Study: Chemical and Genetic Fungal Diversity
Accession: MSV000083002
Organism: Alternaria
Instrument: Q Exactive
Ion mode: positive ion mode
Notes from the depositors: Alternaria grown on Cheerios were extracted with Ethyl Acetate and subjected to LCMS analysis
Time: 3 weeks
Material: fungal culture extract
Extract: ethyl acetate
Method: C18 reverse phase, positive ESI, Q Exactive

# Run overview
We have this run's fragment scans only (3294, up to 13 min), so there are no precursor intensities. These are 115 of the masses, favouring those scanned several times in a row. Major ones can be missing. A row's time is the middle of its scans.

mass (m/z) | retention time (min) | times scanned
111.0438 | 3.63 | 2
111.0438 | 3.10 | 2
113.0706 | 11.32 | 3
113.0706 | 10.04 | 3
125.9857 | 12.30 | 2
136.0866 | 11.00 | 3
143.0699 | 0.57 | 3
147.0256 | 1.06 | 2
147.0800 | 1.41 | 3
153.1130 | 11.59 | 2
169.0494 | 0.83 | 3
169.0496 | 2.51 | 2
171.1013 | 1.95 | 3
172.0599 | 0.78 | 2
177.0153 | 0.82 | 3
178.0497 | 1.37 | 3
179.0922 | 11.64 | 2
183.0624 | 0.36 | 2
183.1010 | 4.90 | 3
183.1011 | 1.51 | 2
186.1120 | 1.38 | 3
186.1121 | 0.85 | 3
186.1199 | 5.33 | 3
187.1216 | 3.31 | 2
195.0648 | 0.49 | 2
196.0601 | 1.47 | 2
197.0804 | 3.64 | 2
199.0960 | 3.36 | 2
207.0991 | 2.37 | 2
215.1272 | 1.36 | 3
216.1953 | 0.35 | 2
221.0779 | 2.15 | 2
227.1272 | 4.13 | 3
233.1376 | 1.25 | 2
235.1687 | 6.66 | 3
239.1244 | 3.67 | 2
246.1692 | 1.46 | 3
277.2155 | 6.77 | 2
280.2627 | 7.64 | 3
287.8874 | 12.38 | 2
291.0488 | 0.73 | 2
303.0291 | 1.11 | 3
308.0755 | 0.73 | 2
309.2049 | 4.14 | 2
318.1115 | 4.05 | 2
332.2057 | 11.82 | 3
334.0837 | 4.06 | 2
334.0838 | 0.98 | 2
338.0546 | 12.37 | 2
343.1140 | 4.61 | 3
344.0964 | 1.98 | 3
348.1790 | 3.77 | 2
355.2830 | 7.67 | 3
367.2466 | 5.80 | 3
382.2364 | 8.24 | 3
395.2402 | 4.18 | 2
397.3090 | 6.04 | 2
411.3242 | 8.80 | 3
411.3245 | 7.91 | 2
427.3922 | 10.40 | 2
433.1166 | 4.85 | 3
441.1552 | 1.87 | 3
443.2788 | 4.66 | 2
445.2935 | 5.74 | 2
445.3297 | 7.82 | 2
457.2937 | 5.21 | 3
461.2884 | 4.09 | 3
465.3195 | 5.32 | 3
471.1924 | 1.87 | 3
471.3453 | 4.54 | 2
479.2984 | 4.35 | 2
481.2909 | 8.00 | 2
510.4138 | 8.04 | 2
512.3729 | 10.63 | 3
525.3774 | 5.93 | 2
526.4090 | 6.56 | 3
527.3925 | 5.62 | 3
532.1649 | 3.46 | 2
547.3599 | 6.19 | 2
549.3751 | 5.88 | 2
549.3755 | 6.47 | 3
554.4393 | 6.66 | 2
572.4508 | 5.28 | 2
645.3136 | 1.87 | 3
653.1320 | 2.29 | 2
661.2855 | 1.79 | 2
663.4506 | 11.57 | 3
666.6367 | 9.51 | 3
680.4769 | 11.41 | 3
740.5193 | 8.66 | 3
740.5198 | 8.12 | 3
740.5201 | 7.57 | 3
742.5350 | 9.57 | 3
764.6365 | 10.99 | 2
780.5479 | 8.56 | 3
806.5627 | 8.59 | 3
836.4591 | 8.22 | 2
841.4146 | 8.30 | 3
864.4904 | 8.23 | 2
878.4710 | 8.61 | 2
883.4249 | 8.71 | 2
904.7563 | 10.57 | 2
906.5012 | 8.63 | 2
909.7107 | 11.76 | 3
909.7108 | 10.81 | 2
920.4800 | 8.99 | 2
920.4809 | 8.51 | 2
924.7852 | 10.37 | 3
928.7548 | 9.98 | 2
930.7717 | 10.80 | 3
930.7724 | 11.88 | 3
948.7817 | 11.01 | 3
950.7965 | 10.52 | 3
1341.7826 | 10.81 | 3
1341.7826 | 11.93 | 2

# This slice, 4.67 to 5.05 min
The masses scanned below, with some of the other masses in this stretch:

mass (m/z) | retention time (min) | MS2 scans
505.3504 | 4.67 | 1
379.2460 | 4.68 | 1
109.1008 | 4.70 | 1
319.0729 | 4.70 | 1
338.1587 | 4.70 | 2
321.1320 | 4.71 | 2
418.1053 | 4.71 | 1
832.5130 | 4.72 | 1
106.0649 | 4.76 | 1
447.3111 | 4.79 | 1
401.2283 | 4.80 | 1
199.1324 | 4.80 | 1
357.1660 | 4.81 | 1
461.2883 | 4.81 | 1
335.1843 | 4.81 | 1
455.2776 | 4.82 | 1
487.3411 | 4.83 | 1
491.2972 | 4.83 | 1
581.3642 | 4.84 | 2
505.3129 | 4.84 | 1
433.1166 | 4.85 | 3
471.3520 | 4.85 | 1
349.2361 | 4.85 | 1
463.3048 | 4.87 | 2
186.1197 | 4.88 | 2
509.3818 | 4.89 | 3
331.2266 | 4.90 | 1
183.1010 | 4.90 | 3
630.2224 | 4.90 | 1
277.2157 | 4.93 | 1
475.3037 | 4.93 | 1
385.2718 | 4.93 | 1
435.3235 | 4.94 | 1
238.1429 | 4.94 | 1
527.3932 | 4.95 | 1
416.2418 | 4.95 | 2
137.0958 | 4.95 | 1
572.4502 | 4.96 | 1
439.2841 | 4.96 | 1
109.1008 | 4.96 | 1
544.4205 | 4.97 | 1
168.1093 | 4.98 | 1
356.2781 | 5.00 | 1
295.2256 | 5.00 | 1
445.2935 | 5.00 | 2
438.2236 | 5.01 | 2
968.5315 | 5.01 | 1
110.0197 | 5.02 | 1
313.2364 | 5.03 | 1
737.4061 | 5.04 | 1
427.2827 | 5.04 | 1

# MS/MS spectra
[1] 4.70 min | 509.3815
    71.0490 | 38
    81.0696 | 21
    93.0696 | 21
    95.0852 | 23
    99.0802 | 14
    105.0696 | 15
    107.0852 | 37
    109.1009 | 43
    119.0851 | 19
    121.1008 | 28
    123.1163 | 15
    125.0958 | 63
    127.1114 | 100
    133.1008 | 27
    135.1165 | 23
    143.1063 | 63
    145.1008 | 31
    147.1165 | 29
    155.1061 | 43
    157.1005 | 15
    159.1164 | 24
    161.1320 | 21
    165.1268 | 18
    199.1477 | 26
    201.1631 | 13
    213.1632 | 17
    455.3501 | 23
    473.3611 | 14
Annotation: Likely formula C30H52O6 ([M+H]+, ion C30H53O6+). Class: Prenol lipids.
Peak assignments: 71.0490 C4H7O+; 81.0696 C6H9+; 93.0696 C7H9+; 95.0852 C7H11+; 99.0802 C6H11O+; 105.0696 C8H9+; 107.0852 C8H11+; 109.1009 C8H13+; 119.0851 C9H11+; 123.1163 C9H15+; 125.0958 C8H13O+; 127.1114 C8H15O+; 133.1008 C10H13+; 135.1165 C10H15+; 143.1063 C8H15O2+; 145.1008 C11H13+; 147.1165 C11H15+; 155.1061 C9H15O2+; 157.1005 C12H13+; 159.1164 C12H15+; 161.1320 C12H17+; 165.1268 C11H17O+; 199.1477 C15H19+; 201.1631 C15H21+; 213.1632 C16H21+; 455.3501 C30H47O3+ loss of 3 H2O; 473.3611 C30H49O4+ loss of 2 H2O

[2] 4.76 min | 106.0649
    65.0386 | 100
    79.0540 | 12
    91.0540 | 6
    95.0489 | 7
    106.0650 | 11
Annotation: Best ion formula, uncertain: C7H8N+.
Peak assignments: 65.0386 C5H5+ loss of C2H3N; 79.0540 C6H7+ loss of HCN; 106.0650 precursor

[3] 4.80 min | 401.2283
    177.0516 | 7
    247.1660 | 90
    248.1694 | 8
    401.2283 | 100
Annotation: Likely formula C22H34O5 ([M+Na]+, ion C22H34NaO5+).
Peak assignments: 177.0516 C8H10NaO3+; 247.1660 C14H24NaO2+; 401.2283 precursor
Possible structures for C22H34O5 [M+Na]+ (probability): Tricycloalternarene 7b, COC1CCC2=C(CC3C(C(C)CCC(O)C(C)(C)O)=CCC3(C)O2)C1=O: 9%; Tricycloalternarene 7a, COC1CCC(=O)C2=C1OC1(C)CC=C(C(C)CCC(O)C(C)(C)O)C1C2: 7%; something else: 84%

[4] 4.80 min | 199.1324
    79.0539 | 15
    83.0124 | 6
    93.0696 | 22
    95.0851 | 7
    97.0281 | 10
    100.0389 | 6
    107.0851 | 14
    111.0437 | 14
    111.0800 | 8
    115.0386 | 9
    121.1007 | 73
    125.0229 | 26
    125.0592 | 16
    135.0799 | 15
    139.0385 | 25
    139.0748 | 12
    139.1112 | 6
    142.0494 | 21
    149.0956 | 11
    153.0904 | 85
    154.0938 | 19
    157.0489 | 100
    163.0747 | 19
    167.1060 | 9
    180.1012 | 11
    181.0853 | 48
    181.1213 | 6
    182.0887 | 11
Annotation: Likely formula C11H18O3 ([M+H]+, ion C11H19O3+).

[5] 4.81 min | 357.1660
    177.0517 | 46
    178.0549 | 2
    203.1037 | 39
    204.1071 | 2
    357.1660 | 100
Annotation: Likely formula C19H26O5 ([M+Na]+, ion C19H26NaO5+).
Peak assignments: 177.0517 C8H10NaO3+; 203.1037 C11H16NaO2+; 357.1660 precursor

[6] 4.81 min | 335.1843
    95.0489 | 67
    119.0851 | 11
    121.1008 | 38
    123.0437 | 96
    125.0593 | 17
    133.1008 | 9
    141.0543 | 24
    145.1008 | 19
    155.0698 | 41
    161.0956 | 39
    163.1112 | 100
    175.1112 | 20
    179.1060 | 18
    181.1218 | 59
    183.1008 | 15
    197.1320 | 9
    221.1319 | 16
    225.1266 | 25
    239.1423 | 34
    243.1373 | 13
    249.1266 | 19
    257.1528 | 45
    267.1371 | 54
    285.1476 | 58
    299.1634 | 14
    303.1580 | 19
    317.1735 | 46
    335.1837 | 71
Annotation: Comes out with scan 5, and together they fit one molecule, C19H26O5, as [M+Na]+ there and [M+H]+ here. That would make the ion C19H27O5+.
Peak assignments: 95.0489 C6H7O+; 119.0851 C9H11+; 123.0437 C7H7O2+; 125.0593 C7H9O2+; 133.1008 C10H13+; 141.0543 C7H9O3+; 145.1008 C11H13+; 155.0698 C8H11O3+; 161.0956 C11H13O+; 163.1112 C11H15O+; 175.1112 C12H15O+; 179.1060 C11H15O2+; 181.1218 C11H17O2+; 183.1008 C10H15O3+; 197.1320 C15H17+; 221.1319 C17H17+; 225.1266 C16H17O+; 239.1423 C17H19O+; 243.1373 C16H19O2+ loss of C3H8O3; 249.1266 C18H17O+; 257.1528 C17H21O2+ loss of C2H6O3; 267.1371 C18H19O2+; 285.1476 C18H21O3+; 299.1634 C19H23O3+ loss of 2 H2O; 303.1580 C18H23O4+ loss of CH4O; 317.1735 C19H25O4+ loss of H2O; 335.1837 precursor

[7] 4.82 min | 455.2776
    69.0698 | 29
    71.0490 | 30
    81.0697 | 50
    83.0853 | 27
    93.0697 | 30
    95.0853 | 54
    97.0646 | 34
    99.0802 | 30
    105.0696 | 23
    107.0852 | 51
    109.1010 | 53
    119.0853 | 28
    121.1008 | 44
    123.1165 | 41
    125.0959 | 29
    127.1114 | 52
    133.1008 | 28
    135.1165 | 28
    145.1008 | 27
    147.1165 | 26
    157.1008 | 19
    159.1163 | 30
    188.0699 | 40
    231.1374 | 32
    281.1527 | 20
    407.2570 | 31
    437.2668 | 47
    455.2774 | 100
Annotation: The ion is C28H39O5+.
Peak assignments: 69.0698 C5H9+; 71.0490 C4H7O+; 81.0697 C6H9+; 83.0853 C6H11+; 93.0697 C7H9+; 95.0853 C7H11+; 97.0646 C6H9O+; 99.0802 C6H11O+; 105.0696 C8H9+; 107.0852 C8H11+; 109.1010 C8H13+; 119.0853 C9H11+; 123.1165 C9H15+; 125.0959 C8H13O+; 127.1114 C8H15O+; 133.1008 C10H13+; 135.1165 C10H15+; 145.1008 C11H13+; 147.1165 C11H15+; 157.1008 C12H13+; 159.1163 C12H15+; 231.1374 C15H19O2+; 281.1527 C19H21O2+; 407.2570 C27H35O3+ loss of CH4O2; 437.2668 C28H37O4+ loss of H2O; 455.2774 precursor

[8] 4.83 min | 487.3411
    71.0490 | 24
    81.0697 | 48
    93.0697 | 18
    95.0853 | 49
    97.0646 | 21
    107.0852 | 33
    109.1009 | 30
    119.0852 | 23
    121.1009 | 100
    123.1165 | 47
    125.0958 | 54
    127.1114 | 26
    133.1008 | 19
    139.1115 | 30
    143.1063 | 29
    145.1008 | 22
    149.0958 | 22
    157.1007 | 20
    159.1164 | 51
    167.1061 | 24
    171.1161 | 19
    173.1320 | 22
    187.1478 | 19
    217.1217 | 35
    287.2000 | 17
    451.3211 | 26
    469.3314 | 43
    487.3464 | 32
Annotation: The ion is C30H47O5+.
Peak assignments: 71.0490 C4H7O+; 81.0697 C6H9+; 93.0697 C7H9+; 95.0853 C7H11+; 97.0646 C6H9O+; 107.0852 C8H11+; 109.1009 C8H13+; 119.0852 C9H11+; 123.1165 C9H15+; 125.0958 C8H13O+; 127.1114 C8H15O+; 133.1008 C10H13+; 139.1115 C9H15O+; 143.1063 C8H15O2+; 145.1008 C11H13+; 149.0958 C10H13O+; 157.1007 C12H13+; 159.1164 C12H15+; 167.1061 C10H15O2+; 171.1161 C13H15+; 173.1320 C13H17+; 187.1478 C14H19+; 217.1217 C14H17O2+; 287.2000 C19H27O2+; 469.3314 C30H45O4+ loss of H2O

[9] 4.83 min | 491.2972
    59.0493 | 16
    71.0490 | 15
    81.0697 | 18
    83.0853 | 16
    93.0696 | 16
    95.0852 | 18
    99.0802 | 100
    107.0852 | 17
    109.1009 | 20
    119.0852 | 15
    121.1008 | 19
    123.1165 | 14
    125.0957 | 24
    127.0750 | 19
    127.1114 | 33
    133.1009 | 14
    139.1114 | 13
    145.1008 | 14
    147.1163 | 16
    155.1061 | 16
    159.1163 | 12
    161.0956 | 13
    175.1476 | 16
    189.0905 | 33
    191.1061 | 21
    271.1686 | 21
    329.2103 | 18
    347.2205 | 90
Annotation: Best ion formula, uncertain: C28H43O7+.
Peak assignments: 59.0493 C3H7O+; 71.0490 C4H7O+; 81.0697 C6H9+; 83.0853 C6H11+; 93.0696 C7H9+; 95.0852 C7H11+; 99.0802 C6H11O+; 107.0852 C8H11+; 109.1009 C8H13+; 119.0852 C9H11+; 123.1165 C9H15+; 125.0957 C8H13O+; 127.0750 C7H11O2+; 127.1114 C8H15O+; 133.1009 C10H13+; 139.1114 C9H15O+; 145.1008 C11H13+; 147.1163 C11H15+; 155.1061 C9H15O2+; 159.1163 C12H15+; 161.0956 C11H13O+; 175.1476 C13H19+; 189.0905 C12H13O2+; 191.1061 C12H15O2+; 271.1686 C18H23O2+; 329.2103 C21H29O3+; 347.2205 C21H31O4+

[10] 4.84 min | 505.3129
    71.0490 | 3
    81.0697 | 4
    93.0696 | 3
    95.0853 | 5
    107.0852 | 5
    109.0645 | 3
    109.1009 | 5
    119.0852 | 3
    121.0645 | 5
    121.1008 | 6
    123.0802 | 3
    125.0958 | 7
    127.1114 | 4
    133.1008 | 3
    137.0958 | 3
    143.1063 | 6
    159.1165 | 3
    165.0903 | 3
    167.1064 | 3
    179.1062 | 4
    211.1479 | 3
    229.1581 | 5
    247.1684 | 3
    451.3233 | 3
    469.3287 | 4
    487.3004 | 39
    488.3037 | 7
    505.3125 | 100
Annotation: Likely formula C27H46O7 ([M+Na]+, ion C27H46NaO7+).
Peak assignments: 71.0490 C4H7O+; 81.0697 C6H9+; 93.0696 C7H9+; 95.0853 C7H11+; 107.0852 C8H11+; 109.0645 C7H9O+; 109.1009 C8H13+; 119.0852 C9H11+; 121.0645 C8H9O+; 123.0802 C8H11O+; 125.0958 C8H13O+; 127.1114 C8H15O+; 133.1008 C10H13+; 137.0958 C9H13O+; 143.1063 C8H15O2+; 159.1165 C12H15+; 165.0903 C10H13O2+; 167.1064 C10H15O2+; 179.1062 C11H15O2+; 211.1479 C16H19+; 229.1581 C16H21O+; 247.1684 C16H23O2+; 487.3004 C27H44NaO6+ loss of H2O; 505.3125 precursor

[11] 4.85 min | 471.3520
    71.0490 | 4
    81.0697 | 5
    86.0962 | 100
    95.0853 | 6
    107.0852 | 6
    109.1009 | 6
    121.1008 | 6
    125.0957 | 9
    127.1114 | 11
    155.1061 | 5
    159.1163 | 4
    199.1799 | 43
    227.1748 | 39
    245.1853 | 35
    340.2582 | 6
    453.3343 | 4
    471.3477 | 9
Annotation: Likely formula C24H46N4O5 ([M+H]+, ion C24H47N4O5+).
Peak assignments: 71.0490 C4H7O+; 81.0697 C6H9+; 86.0962 C5H12N+; 95.0853 C7H11+; 107.0852 C8H11+; 109.1009 C8H13+; 125.0957 C8H13O+; 127.1114 C8H15O+; 155.1061 C9H15O2+; 159.1163 C12H15+; 199.1799 C11H23N2O+; 227.1748 C12H23N2O2+; 245.1853 C12H25N2O3+; 340.2582 C18H34N3O3+; 471.3477 precursor

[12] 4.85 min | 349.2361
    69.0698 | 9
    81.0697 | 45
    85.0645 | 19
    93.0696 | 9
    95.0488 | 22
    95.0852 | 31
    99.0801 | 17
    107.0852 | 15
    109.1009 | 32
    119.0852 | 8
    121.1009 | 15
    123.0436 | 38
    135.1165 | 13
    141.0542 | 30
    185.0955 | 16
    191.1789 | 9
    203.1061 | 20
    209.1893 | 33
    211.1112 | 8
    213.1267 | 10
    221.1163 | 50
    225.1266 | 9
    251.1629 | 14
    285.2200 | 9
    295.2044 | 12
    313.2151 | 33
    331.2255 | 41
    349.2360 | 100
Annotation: The ion is C21H33O4+. Class: Prenol lipids.
Peak assignments: 69.0698 C5H9+; 81.0697 C6H9+; 85.0645 C5H9O+; 93.0696 C7H9+; 95.0488 C6H7O+; 95.0852 C7H11+; 99.0801 C6H11O+; 107.0852 C8H11+; 109.1009 C8H13+; 119.0852 C9H11+; 123.0436 C7H7O2+; 135.1165 C10H15+; 141.0542 C7H9O3+; 185.0955 C13H13O+; 191.1789 C14H23+; 203.1061 C13H15O2+; 209.1893 C14H25O+; 221.1163 C13H17O3+; 251.1629 C15H23O3+ loss of C6H10O; 285.2200 C20H29O+ loss of CH2O2 + H2O; 295.2044 C21H27O+ loss of 3 H2O; 313.2151 C21H29O2+ loss of 2 H2O; 331.2255 C21H31O3+ loss of H2O; 349.2360 precursor

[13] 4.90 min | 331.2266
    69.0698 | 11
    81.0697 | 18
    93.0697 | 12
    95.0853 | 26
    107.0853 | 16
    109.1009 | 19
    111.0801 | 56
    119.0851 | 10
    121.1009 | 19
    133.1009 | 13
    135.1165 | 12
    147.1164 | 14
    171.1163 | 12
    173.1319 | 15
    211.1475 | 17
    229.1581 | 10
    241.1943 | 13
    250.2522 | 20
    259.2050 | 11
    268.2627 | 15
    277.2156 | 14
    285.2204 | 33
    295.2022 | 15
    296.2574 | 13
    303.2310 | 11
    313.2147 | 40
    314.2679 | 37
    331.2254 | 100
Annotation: The ion is C21H31O3+.
Peak assignments: 69.0698 C5H9+; 81.0697 C6H9+; 93.0697 C7H9+; 95.0853 C7H11+; 107.0853 C8H11+; 109.1009 C8H13+; 111.0801 C7H11O+; 119.0851 C9H11+; 133.1009 C10H13+; 135.1165 C10H15+; 147.1164 C11H15+; 171.1163 C13H15+; 173.1319 C13H17+; 211.1475 C16H19+; 229.1581 C16H21O+; 241.1943 C18H25+ loss of C3H6O3; 259.2050 C18H27O+ loss of C3H4O2; 277.2156 C18H29O2+ loss of C3H2O; 285.2204 C20H29O+ loss of CH2O2; 303.2310 C20H31O2+ loss of CO; 313.2147 C21H29O2+ loss of H2O; 331.2254 precursor

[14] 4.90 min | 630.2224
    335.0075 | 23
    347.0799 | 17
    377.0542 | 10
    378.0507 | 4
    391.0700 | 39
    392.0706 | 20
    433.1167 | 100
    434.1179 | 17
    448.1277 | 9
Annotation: Formula candidates: C32H37N3NaO7S+ 0.09.

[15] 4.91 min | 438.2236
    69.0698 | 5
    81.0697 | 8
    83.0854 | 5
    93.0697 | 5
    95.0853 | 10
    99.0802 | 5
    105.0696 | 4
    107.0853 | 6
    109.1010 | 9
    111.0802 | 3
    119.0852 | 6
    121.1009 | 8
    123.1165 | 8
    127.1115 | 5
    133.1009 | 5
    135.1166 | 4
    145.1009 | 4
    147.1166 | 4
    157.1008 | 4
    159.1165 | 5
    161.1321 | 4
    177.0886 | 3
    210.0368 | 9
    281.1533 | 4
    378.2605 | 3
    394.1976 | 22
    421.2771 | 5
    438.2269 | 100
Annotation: Formula candidates: C19H37NO8P+ 0.25; C24H33NNaO5+ 0.08. Small ions: 161.1321 C12H17+, 159.1165 C12H15+, 157.1008 C12H13+, 147.1166 C11H15+, 145.1009 C11H13+, 135.1166 C10H15+, 133.1009 C10H13+, 127.1115 C8H15O+, 123.1165 C9H15+, 119.0852 C9H11+, 111.0802 C7H11O+, 109.1010 C8H13+, 107.0853 C8H11+, 105.0696 C8H9+, 99.0802 C6H11O+, 95.0853 C7H11+, 93.0697 C7H9+, 83.0854 C6H11+, 81.0697 C6H9+, 69.0698 C5H9+.

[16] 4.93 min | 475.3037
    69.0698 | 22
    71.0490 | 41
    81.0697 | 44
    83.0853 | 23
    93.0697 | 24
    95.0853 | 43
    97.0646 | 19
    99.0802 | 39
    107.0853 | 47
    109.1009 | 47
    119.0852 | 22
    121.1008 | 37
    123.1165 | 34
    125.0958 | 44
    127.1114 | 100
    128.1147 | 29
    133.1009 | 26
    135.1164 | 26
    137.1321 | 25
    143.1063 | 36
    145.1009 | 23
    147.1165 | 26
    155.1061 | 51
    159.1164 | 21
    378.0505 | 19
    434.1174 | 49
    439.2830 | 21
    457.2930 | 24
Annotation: Best ion formula, uncertain: C28H43O6+.
Peak assignments: 69.0698 C5H9+; 71.0490 C4H7O+; 81.0697 C6H9+; 83.0853 C6H11+; 93.0697 C7H9+; 95.0853 C7H11+; 97.0646 C6H9O+; 99.0802 C6H11O+; 107.0853 C8H11+; 109.1009 C8H13+; 119.0852 C9H11+; 123.1165 C9H15+; 125.0958 C8H13O+; 127.1114 C8H15O+; 133.1009 C10H13+; 135.1164 C10H15+; 137.1321 C10H17+; 143.1063 C8H15O2+; 145.1009 C11H13+; 147.1165 C11H15+; 155.1061 C9H15O2+; 159.1164 C12H15+; 439.2830 C28H39O4+ loss of 2 H2O; 457.2930 C28H41O5+ loss of H2O

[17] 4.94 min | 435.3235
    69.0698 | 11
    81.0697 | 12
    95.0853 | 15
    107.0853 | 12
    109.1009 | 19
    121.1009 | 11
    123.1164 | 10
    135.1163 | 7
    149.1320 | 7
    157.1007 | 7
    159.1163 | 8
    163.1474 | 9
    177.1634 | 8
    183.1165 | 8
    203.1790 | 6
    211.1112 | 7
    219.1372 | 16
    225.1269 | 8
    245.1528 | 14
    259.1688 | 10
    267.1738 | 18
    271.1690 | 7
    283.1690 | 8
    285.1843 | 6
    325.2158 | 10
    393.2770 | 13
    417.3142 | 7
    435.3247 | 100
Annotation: The ion is C30H43O2+.
Peak assignments: 69.0698 C5H9+; 81.0697 C6H9+; 95.0853 C7H11+; 107.0853 C8H11+; 109.1009 C8H13+; 123.1164 C9H15+; 135.1163 C10H15+; 149.1320 C11H17+; 157.1007 C12H13+; 159.1163 C12H15+; 163.1474 C12H19+; 177.1634 C13H21+; 183.1165 C14H15+; 203.1790 C15H23+; 211.1112 C15H15O+; 219.1372 C14H19O2+; 225.1269 C16H17O+; 245.1528 C16H21O2+; 259.1688 C17H23O2+; 267.1738 C19H23O+; 271.1690 C18H23O2+; 283.1690 C19H23O2+; 285.1843 C19H25O2+; 325.2158 C22H29O2+; 393.2770 C27H37O2+ loss of C3H6; 417.3142 C30H41O+ loss of H2O; 435.3247 precursor

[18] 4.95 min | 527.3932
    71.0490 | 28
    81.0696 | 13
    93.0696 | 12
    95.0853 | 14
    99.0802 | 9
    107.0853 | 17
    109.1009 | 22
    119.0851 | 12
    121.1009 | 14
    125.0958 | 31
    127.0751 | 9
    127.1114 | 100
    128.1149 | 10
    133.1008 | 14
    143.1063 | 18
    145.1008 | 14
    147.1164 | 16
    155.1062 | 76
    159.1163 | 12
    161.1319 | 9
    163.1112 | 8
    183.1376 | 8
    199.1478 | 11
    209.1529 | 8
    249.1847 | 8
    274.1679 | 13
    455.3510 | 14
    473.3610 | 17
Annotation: Likely formula C30H54O7 ([M+H]+, ion C30H55O7+).
Peak assignments: 71.0490 C4H7O+; 81.0696 C6H9+; 93.0696 C7H9+; 95.0853 C7H11+; 99.0802 C6H11O+; 107.0853 C8H11+; 109.1009 C8H13+; 119.0851 C9H11+; 125.0958 C8H13O+; 127.0751 C7H11O2+; 127.1114 C8H15O+; 133.1008 C10H13+; 143.1063 C8H15O2+; 145.1008 C11H13+; 147.1164 C11H15+; 155.1062 C9H15O2+; 159.1163 C12H15+; 161.1319 C12H17+; 163.1112 C11H15O+; 183.1376 C11H19O2+; 199.1478 C15H19+; 209.1529 C13H21O2+; 249.1847 C16H25O2+; 455.3510 C30H47O3+; 473.3610 C30H49O4+ loss of 3 H2O

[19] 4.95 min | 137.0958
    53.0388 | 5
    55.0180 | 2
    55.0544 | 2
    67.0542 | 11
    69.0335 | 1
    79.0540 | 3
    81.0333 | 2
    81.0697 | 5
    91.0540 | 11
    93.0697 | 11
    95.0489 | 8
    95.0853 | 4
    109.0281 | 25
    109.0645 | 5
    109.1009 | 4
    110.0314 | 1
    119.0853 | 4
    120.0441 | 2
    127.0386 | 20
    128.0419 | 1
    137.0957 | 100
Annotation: The ion is C9H13O+.
Peak assignments: 53.0388 C4H5+ loss of C5H8O; 55.0180 C3H3O+ loss of C6H10; 55.0544 C4H7+ loss of C5H6O; 67.0542 C5H7+ loss of C4H6O; 69.0335 C4H5O+ loss of C5H8; 79.0540 C6H7+ loss of C3H6O; 81.0333 C5H5O+ loss of C4H8; 81.0697 C6H9+ loss of C3H4O; 91.0540 C7H7+ loss of C2H6O; 93.0697 C7H9+ loss of C2H4O; 95.0489 C6H7O+ loss of C3H6; 95.0853 C7H11+ loss of C2H2O; 109.0645 C7H9O+ loss of C2H4; 109.1009 C8H13+ loss of CO; 119.0853 C9H11+ loss of H2O; 137.0957 precursor

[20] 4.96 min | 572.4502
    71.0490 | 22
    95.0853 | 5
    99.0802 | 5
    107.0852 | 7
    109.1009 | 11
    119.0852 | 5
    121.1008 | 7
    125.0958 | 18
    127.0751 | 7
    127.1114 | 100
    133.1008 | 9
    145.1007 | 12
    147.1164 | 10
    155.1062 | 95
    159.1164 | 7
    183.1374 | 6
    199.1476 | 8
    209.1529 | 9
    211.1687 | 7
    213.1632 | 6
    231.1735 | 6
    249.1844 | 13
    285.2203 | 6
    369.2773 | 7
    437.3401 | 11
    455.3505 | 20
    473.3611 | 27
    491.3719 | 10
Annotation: Likely formula C32H58O7 ([M+NH4]+, ion C32H62NO7+).
Peak assignments: 71.0490 C4H7O+; 95.0853 C7H11+; 99.0802 C6H11O+; 107.0852 C8H11+; 109.1009 C8H13+; 119.0852 C9H11+; 125.0958 C8H13O+; 127.0751 C7H11O2+; 127.1114 C8H15O+; 133.1008 C10H13+; 145.1007 C11H13+; 147.1164 C11H15+; 155.1062 C9H15O2+; 159.1164 C12H15+; 183.1374 C11H19O2+; 199.1476 C15H19+; 209.1529 C13H21O2+; 211.1687 C13H23O2+; 213.1632 C16H21+; 231.1735 C16H23O+; 249.1844 C16H25O2+; 285.2203 C20H29O+; 455.3505 C30H47O3+; 473.3611 C30H49O4+; 491.3719 C30H51O5+

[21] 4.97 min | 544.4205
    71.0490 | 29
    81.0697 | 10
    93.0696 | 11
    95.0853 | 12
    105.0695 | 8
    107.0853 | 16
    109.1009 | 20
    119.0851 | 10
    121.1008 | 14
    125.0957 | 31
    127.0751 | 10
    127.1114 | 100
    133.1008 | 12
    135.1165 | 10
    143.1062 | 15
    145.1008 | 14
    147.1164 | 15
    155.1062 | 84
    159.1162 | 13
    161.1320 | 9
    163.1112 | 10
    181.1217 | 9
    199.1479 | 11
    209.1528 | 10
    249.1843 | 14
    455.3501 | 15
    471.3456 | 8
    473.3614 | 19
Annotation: Elutes with scan 18, and the two masses fit one molecule, C30H54O7, as [M+H]+ there and [M+NH4]+ here. So this ion is probably C30H58NO7+.
Peak assignments: 71.0490 C4H7O+; 81.0697 C6H9+; 93.0696 C7H9+; 95.0853 C7H11+; 105.0695 C8H9+; 107.0853 C8H11+; 109.1009 C8H13+; 119.0851 C9H11+; 125.0957 C8H13O+; 127.0751 C7H11O2+; 127.1114 C8H15O+; 133.1008 C10H13+; 135.1165 C10H15+; 143.1062 C8H15O2+; 145.1008 C11H13+; 147.1164 C11H15+; 155.1062 C9H15O2+; 159.1162 C12H15+; 161.1320 C12H17+; 163.1112 C11H15O+; 181.1217 C11H17O2+; 199.1479 C15H19+; 209.1528 C13H21O2+; 249.1843 C16H25O2+; 455.3501 C30H47O3+; 473.3614 C30H49O4+

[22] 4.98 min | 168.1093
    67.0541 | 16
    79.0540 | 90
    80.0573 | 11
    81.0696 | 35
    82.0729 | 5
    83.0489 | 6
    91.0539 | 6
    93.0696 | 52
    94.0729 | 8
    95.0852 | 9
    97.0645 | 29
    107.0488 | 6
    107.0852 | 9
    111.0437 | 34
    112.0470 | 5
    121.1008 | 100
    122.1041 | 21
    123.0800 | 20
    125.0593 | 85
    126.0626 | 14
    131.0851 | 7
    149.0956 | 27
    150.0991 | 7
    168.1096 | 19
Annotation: The ion is C10H15O2+. The selected precursor is its M+1 isotope peak.

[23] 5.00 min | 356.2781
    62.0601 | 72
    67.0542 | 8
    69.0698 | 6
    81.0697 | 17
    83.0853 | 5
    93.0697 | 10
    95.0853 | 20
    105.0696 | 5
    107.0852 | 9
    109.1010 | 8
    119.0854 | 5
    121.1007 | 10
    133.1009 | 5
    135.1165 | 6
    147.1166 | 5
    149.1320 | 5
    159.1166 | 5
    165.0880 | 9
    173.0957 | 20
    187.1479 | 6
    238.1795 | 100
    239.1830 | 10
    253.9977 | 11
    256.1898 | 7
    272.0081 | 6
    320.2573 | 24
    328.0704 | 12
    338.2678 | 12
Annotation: Likely formula C20H37NO4 ([M+H]+, ion C20H38NO4+). Class: Organonitrogen compounds.
Peak assignments: 62.0601 C2H8NO+; 67.0542 C5H7+; 69.0698 C5H9+; 81.0697 C6H9+; 83.0853 C6H11+; 93.0697 C7H9+; 95.0853 C7H11+; 105.0696 C8H9+; 107.0852 C8H11+; 109.1010 C8H13+; 119.0854 C9H11+; 133.1009 C10H13+; 135.1165 C10H15+; 147.1166 C11H15+; 149.1320 C11H17+; 159.1166 C12H15+; 173.0957 C12H13O+; 187.1479 C14H19+; 238.1795 C14H24NO2+; 256.1898 C14H26NO3+; 320.2573 C20H34NO2+ loss of 2 H2O; 338.2678 C20H36NO3+ loss of H2O

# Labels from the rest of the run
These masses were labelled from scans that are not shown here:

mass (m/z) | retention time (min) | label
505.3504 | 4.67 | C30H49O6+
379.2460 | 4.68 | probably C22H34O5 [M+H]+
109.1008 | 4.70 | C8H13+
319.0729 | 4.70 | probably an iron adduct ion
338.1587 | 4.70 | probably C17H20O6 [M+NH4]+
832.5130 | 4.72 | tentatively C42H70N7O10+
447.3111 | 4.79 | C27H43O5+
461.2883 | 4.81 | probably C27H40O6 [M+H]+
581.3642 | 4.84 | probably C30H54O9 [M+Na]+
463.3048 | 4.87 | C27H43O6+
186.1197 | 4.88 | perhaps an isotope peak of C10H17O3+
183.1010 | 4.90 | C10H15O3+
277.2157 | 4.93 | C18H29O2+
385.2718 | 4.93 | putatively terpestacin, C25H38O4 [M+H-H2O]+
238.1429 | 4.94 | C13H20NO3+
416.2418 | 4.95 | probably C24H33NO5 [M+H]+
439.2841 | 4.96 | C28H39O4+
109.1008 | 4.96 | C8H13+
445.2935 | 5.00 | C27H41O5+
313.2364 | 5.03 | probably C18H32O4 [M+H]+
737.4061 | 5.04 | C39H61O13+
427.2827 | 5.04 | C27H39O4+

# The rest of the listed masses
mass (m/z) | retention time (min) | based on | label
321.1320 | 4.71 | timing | probably [M+H]+ of the molecule that gives 338.1587 (C17H20O6)
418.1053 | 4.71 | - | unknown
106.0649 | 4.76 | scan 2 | tentatively C7H8N+
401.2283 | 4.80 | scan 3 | probably C22H34O5 [M+Na]+
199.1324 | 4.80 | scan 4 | probably C11H18O3 [M+H]+
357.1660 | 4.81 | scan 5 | probably C19H26O5 [M+Na]+
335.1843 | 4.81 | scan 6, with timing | probably [M+H]+ of the molecule that gives 357.1660 (C19H26O5)
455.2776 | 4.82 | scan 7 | C28H39O5+
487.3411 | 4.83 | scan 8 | C30H47O5+
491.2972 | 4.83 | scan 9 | tentatively C28H43O7+
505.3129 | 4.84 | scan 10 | probably C27H46O7 [M+Na]+
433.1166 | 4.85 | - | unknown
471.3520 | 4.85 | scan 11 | probably C24H46N4O5 [M+H]+
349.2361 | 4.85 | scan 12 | C21H33O4+
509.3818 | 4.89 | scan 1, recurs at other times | probably C30H52O6 [M+H]+ (perhaps background, or a peak's tail)
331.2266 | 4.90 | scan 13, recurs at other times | C21H31O3+ (perhaps background, or a peak's tail)
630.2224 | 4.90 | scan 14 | unknown
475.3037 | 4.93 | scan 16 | tentatively C28H43O6+
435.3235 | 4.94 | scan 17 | C30H43O2+
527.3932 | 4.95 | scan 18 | probably C30H54O7 [M+H]+
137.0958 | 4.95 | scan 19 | C9H13O+
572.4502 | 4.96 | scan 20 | probably C32H58O7 [M+NH4]+
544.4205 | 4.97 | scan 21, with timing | probably [M+NH4]+ of the molecule that gives 527.3932 (C30H54O7)
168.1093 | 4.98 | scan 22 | perhaps an isotope peak of C10H15O2+
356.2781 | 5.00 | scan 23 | probably C20H37NO4 [M+H]+
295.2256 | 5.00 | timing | probably [M+H-H2O]+ of the molecule that gives 313.2364 (C18H32O4)
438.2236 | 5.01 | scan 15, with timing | probably [M+Na]+ of the molecule that gives 416.2418 (C24H33NO5)
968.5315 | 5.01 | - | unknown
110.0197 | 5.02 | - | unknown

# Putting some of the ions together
- At 4.70 min, 2 masses probably come from one molecule, C17H20O6: 338.1587 [M+NH4]+ and 321.1320 [M+H]+.
- At 4.81 min, 2 masses probably come from one molecule, C19H26O5: 357.1660 [M+Na]+ and 335.1843 [M+H]+.
- At 4.95 min, 2 masses probably come from one molecule, C30H54O7: 527.3932 [M+H]+ and 544.4205 [M+NH4]+.
- At 4.95 min, 2 masses probably come from one molecule, C24H33NO5: 416.2418 [M+H]+ and 438.2236 [M+Na]+.
- At 5.03 min, 2 masses probably come from one molecule, C18H32O4: 313.2364 [M+H]+ and 295.2256 [M+H-H2O]+.